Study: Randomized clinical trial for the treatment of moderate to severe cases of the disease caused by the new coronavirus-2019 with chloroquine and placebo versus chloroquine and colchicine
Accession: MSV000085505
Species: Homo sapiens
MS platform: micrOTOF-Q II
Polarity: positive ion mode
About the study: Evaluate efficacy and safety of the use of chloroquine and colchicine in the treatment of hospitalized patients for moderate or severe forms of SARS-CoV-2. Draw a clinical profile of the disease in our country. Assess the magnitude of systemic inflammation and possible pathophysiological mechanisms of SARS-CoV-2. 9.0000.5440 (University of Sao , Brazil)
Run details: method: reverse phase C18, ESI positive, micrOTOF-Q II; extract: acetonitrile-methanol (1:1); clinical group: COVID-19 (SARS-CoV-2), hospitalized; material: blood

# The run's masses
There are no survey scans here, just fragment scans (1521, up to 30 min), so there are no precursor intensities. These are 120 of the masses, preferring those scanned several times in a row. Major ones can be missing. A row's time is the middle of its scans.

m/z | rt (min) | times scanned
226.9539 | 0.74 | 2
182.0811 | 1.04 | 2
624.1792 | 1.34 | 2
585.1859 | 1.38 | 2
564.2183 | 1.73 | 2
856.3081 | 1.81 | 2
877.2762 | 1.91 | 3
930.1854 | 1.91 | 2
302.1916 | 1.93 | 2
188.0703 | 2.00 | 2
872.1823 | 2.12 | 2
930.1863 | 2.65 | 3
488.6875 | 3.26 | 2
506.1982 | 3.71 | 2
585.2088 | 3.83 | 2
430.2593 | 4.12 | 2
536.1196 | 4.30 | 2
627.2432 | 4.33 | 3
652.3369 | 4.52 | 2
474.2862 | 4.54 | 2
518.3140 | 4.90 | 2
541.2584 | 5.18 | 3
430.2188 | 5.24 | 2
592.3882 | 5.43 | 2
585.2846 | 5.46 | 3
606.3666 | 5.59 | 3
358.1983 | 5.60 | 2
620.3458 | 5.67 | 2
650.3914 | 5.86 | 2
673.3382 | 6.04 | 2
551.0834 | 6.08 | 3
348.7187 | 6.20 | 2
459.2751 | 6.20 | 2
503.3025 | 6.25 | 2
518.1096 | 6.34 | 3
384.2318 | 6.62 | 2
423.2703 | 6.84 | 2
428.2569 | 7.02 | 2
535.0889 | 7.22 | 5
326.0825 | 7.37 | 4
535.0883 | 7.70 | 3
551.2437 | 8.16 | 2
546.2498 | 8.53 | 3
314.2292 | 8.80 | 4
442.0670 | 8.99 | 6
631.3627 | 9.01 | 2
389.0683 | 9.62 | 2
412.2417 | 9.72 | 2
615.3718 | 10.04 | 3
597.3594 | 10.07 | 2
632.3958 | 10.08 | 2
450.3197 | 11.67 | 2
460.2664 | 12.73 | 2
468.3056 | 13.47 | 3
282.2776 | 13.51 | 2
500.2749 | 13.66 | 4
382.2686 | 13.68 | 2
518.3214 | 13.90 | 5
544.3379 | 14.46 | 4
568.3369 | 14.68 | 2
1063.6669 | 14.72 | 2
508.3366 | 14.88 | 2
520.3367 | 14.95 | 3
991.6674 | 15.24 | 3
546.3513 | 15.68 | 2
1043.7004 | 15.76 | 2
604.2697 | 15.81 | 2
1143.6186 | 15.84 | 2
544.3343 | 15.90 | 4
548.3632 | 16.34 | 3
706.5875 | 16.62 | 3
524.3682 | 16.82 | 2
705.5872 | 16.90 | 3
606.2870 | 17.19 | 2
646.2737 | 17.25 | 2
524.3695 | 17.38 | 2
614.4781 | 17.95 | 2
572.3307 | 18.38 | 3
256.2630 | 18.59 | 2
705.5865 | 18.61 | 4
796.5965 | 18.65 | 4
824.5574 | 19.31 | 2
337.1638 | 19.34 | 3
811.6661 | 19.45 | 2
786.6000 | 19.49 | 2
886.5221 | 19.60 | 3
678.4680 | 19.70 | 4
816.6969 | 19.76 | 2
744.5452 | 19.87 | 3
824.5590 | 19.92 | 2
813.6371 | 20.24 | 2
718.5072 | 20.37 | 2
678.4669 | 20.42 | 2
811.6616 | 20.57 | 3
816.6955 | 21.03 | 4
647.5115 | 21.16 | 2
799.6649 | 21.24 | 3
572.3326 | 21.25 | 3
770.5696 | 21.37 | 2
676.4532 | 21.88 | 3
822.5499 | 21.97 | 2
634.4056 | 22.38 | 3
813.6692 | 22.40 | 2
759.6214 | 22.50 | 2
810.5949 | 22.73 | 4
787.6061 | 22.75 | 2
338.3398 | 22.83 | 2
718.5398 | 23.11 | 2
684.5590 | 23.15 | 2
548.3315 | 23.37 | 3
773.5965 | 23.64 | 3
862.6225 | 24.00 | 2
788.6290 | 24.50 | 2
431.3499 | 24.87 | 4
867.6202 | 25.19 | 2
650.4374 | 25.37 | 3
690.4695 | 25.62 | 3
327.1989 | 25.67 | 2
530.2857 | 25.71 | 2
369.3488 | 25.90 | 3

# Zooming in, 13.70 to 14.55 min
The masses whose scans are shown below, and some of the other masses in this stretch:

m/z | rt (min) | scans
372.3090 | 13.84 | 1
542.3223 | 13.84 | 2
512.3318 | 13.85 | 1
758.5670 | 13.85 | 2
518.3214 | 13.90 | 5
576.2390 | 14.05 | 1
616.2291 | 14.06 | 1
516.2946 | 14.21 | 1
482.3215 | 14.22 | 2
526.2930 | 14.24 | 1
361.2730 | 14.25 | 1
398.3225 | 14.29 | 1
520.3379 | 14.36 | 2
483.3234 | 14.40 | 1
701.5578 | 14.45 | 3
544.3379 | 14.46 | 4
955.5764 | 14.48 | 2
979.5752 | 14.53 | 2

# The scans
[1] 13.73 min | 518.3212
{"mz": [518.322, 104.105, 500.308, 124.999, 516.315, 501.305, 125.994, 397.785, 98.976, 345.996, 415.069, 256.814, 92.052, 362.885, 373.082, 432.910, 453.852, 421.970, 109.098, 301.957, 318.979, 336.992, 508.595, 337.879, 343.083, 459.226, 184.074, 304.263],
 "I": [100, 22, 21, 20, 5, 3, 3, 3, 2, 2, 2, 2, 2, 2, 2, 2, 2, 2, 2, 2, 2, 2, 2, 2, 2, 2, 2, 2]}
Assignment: Best ion formula, uncertain: C26H49NO7P+. Estimated probability 0.57. Likely class: Glycerophospholipids.
Assigned peaks:
- 124.999 C2H6O4P+
- 125.994 CH5NO4P+
- 304.263 C20H34NO+
- 500.308 C26H47NO6P+

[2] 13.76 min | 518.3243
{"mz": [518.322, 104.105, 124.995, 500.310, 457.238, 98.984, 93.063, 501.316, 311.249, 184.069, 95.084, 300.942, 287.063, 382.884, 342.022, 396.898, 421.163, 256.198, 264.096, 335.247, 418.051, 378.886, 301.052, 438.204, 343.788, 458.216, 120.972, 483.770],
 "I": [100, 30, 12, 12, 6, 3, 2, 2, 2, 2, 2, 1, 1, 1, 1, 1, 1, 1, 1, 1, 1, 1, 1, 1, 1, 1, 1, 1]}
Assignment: A weak lead: LPC 18:3, C26H48NO7P, [M+H]+. Estimated probability 0.57.
Assigned peaks:
- 95.084 C7H11+
- 98.984 H4O4P+
- 104.105 C5H14NO+
- 500.310 C26H47NO6P+
- 518.322 precursor

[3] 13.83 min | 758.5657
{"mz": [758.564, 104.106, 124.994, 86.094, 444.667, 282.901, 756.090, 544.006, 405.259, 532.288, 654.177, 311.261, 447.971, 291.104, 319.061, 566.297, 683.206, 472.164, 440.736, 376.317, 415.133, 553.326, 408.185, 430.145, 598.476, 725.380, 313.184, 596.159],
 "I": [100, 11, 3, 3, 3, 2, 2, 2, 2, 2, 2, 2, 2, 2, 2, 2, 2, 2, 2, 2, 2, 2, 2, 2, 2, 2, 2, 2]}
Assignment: A weak lead: PC 34:2, C42H81NO8P, [M]+.

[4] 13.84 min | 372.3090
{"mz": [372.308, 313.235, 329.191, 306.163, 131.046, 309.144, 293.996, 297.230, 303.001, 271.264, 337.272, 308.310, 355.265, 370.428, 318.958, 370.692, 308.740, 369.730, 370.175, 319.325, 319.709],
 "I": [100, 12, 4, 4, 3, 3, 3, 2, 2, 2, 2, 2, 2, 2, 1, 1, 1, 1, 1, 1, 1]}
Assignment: Neutral losses: H2O + NH3 to 337.272, C3H9N to 313.235.

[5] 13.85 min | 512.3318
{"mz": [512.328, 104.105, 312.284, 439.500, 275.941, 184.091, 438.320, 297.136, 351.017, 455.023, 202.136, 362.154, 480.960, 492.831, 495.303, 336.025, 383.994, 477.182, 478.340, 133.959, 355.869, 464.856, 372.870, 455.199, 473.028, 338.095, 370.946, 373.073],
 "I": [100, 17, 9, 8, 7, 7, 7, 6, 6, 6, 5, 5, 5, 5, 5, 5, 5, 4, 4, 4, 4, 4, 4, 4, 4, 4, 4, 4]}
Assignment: Best ion formula, uncertain: C24H51NO8P+. This scan alone may not settle the call.

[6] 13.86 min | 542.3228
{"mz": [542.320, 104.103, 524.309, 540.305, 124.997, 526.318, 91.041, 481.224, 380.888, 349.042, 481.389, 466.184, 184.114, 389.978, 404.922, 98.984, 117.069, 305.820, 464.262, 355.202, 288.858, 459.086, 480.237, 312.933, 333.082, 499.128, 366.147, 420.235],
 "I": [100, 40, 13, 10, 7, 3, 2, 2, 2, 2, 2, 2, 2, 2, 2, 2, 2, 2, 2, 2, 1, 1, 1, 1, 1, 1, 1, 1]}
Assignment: Best ion formula, uncertain: C28H49NO7P+.

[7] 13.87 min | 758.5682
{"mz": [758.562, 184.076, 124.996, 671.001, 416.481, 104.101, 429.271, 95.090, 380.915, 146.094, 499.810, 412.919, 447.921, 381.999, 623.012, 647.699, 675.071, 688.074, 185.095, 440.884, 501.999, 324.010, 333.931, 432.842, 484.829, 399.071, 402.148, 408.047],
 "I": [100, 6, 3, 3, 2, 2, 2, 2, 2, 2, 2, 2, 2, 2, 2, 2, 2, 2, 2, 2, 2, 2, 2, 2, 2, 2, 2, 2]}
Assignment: C42H81NO8P+; most likely C42H80NO8P as [M+H]+. No structure assigned.

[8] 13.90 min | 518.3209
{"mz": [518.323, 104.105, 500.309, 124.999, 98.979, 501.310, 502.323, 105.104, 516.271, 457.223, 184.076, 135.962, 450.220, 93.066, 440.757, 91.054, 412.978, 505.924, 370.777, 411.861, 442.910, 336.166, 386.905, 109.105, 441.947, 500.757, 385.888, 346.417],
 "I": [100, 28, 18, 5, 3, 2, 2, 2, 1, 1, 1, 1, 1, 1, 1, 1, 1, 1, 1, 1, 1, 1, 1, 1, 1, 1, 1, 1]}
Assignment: A weak lead: LPC 18:3, C26H48NO7P, [M+H]+. Estimated probability 0.57.
Assigned peaks:
- 104.105 C5H14NO+
- 124.999 C2H6O4P+
- 500.309 C26H47NO6P+
- 518.323 precursor

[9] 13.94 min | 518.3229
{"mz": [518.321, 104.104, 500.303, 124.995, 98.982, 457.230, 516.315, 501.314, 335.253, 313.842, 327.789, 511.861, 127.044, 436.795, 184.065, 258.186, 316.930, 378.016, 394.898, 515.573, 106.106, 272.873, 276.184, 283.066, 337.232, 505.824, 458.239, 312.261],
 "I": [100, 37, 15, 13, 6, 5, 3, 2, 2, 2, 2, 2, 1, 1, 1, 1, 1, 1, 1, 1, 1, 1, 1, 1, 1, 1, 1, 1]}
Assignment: Best ion formula, uncertain: C26H49NO7P+.

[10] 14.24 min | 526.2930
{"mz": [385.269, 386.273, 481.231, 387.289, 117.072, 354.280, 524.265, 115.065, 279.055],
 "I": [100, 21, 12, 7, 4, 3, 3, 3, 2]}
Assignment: Level 3: LPE 22:6 | C27H44NO7P | [M+H]+.
Assigned peaks:
- 387.289 C25H39O3+
- 481.231 C25H38O7P+

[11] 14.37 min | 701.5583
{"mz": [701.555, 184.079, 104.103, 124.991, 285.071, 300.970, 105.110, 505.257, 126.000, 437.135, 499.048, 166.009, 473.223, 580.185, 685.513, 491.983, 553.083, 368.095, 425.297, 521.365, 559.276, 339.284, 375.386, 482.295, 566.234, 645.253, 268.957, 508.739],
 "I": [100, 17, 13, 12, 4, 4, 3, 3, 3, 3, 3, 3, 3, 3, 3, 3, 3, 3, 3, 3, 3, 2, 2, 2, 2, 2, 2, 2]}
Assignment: Best ion formula, uncertain: C39H78N2O6P+. This scan alone may not settle the call.

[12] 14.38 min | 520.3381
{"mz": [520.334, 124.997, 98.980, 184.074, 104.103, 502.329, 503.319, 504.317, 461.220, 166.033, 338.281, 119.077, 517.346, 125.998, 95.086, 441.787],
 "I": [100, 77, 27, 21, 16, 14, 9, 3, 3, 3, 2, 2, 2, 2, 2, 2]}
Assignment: The ion is C26H51NO7P+.

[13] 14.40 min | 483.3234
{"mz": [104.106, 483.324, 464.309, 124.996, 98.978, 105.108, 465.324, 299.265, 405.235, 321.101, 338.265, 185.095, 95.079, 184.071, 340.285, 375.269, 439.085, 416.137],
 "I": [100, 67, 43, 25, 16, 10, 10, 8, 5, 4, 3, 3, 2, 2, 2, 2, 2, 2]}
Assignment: Low-mass fragments fit 104.106 C5H14NO+. Possible markers: 104.106 (choline). Formula candidates: C26H47N2O4S+, score 0.11.

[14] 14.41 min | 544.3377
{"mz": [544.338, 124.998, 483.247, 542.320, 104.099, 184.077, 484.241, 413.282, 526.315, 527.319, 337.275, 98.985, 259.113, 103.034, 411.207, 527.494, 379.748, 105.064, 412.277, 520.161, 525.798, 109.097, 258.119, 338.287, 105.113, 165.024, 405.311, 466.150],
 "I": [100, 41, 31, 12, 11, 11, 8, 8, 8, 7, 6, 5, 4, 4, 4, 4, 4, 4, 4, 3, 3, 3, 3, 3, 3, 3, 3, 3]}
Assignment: Best ion formula, uncertain: C28H51NO7P+.

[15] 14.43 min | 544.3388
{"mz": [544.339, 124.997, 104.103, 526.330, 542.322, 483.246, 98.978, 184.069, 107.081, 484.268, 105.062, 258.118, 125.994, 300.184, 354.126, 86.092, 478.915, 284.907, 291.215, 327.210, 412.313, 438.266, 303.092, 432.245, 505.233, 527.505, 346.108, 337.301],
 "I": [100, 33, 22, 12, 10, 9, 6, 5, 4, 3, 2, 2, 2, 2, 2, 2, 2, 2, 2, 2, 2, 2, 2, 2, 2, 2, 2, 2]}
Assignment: C28H51NO7P+; most likely C28H50NO7P as [M+H]+. No structure assigned.

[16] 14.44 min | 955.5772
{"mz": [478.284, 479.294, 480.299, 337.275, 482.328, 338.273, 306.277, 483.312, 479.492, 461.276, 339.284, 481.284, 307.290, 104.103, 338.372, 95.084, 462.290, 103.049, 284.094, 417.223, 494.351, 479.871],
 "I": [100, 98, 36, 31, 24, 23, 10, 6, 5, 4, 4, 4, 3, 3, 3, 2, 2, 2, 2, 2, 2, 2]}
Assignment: Best ion formula, uncertain: C46H89N2O14P2+. Estimated probability 0.77. Likely class: Glycerophospholipids.
Assigned peaks:
- 306.277 C20H36NO+
- 479.492 C31H63N2O+

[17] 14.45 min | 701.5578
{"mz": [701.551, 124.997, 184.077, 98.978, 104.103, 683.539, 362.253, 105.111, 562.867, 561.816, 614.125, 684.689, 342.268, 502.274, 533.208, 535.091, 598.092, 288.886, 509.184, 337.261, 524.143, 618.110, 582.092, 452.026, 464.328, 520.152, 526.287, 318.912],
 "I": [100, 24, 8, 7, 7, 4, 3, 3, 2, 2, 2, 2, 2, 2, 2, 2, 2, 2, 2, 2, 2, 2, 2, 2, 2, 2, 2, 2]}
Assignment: Likely the lipid SM 34:2;O2 (C39H77N2O6P, [M+H]+). Estimated probability 0.74.
Assigned peaks:
- 124.997 C4HN2O3+
- 683.539 C39H76N2O5P+
- 701.551 precursor

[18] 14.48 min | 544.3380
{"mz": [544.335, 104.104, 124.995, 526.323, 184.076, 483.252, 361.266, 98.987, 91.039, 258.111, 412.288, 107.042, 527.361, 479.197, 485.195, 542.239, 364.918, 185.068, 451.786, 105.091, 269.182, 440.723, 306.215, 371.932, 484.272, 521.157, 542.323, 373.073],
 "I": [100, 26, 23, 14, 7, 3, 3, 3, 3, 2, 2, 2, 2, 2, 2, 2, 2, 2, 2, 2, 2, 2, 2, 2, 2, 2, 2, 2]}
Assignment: The ion is C28H51NO7P+.

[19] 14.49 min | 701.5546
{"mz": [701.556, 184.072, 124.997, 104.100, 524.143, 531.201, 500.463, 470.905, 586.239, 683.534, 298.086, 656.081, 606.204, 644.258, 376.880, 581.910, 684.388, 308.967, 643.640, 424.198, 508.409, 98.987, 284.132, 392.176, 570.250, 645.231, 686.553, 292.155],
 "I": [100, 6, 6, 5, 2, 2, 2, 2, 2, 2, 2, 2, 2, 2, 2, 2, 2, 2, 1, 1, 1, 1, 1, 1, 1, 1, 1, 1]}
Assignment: [M+H]+ of SM 34:2;O2, C39H77N2O6P (rule-based lipid annotation). Sum composition; the individual chains are not resolved.
Assigned peaks:
- 124.997 C4HN2O3+
- 184.072 C5H15NO4P+
- 508.409 C27H59NO5P+
- 701.556 precursor

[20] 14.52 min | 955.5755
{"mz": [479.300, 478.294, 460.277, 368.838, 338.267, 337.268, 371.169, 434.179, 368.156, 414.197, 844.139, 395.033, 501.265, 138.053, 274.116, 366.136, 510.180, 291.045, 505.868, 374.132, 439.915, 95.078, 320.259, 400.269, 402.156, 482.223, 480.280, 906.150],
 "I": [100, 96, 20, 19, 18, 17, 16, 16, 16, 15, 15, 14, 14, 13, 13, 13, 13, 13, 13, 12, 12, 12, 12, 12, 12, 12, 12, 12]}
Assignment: Best ion formula, uncertain: C46H89N2O14P2+. This scan alone may not settle the call. Estimated probability 0.76.
Assigned peaks:
- 138.053 C7H8NO2+
- 337.268 C16H37N2O5+
- 338.267 C20H36NO3+

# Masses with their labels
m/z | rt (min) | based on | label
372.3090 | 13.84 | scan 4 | no label
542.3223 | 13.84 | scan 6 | tentatively C28H49NO7P+
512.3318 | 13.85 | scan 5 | tentatively C24H51NO8P+
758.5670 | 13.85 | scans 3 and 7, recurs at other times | tentatively PC 34:2, C42H81NO8P [M]+ (perhaps background, or a peak's tail)
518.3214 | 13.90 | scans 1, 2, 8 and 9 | tentatively LPC 18:3, C26H48NO7P [M+H]+
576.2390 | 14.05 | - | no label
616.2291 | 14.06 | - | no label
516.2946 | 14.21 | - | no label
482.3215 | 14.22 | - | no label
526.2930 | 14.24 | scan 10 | LPE 22:6, C27H44NO7P [M+H]+
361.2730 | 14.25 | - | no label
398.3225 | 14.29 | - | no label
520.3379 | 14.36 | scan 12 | probably C26H51NO7P+
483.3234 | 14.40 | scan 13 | no label
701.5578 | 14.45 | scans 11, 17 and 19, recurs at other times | likely SM 34:2;O2, C39H77N2O6P [M+H]+ (perhaps background, or a peak's tail)
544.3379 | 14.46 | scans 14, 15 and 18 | probably C28H50NO7P [M+H]+
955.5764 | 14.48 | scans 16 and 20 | tentatively C46H89N2O14P2+
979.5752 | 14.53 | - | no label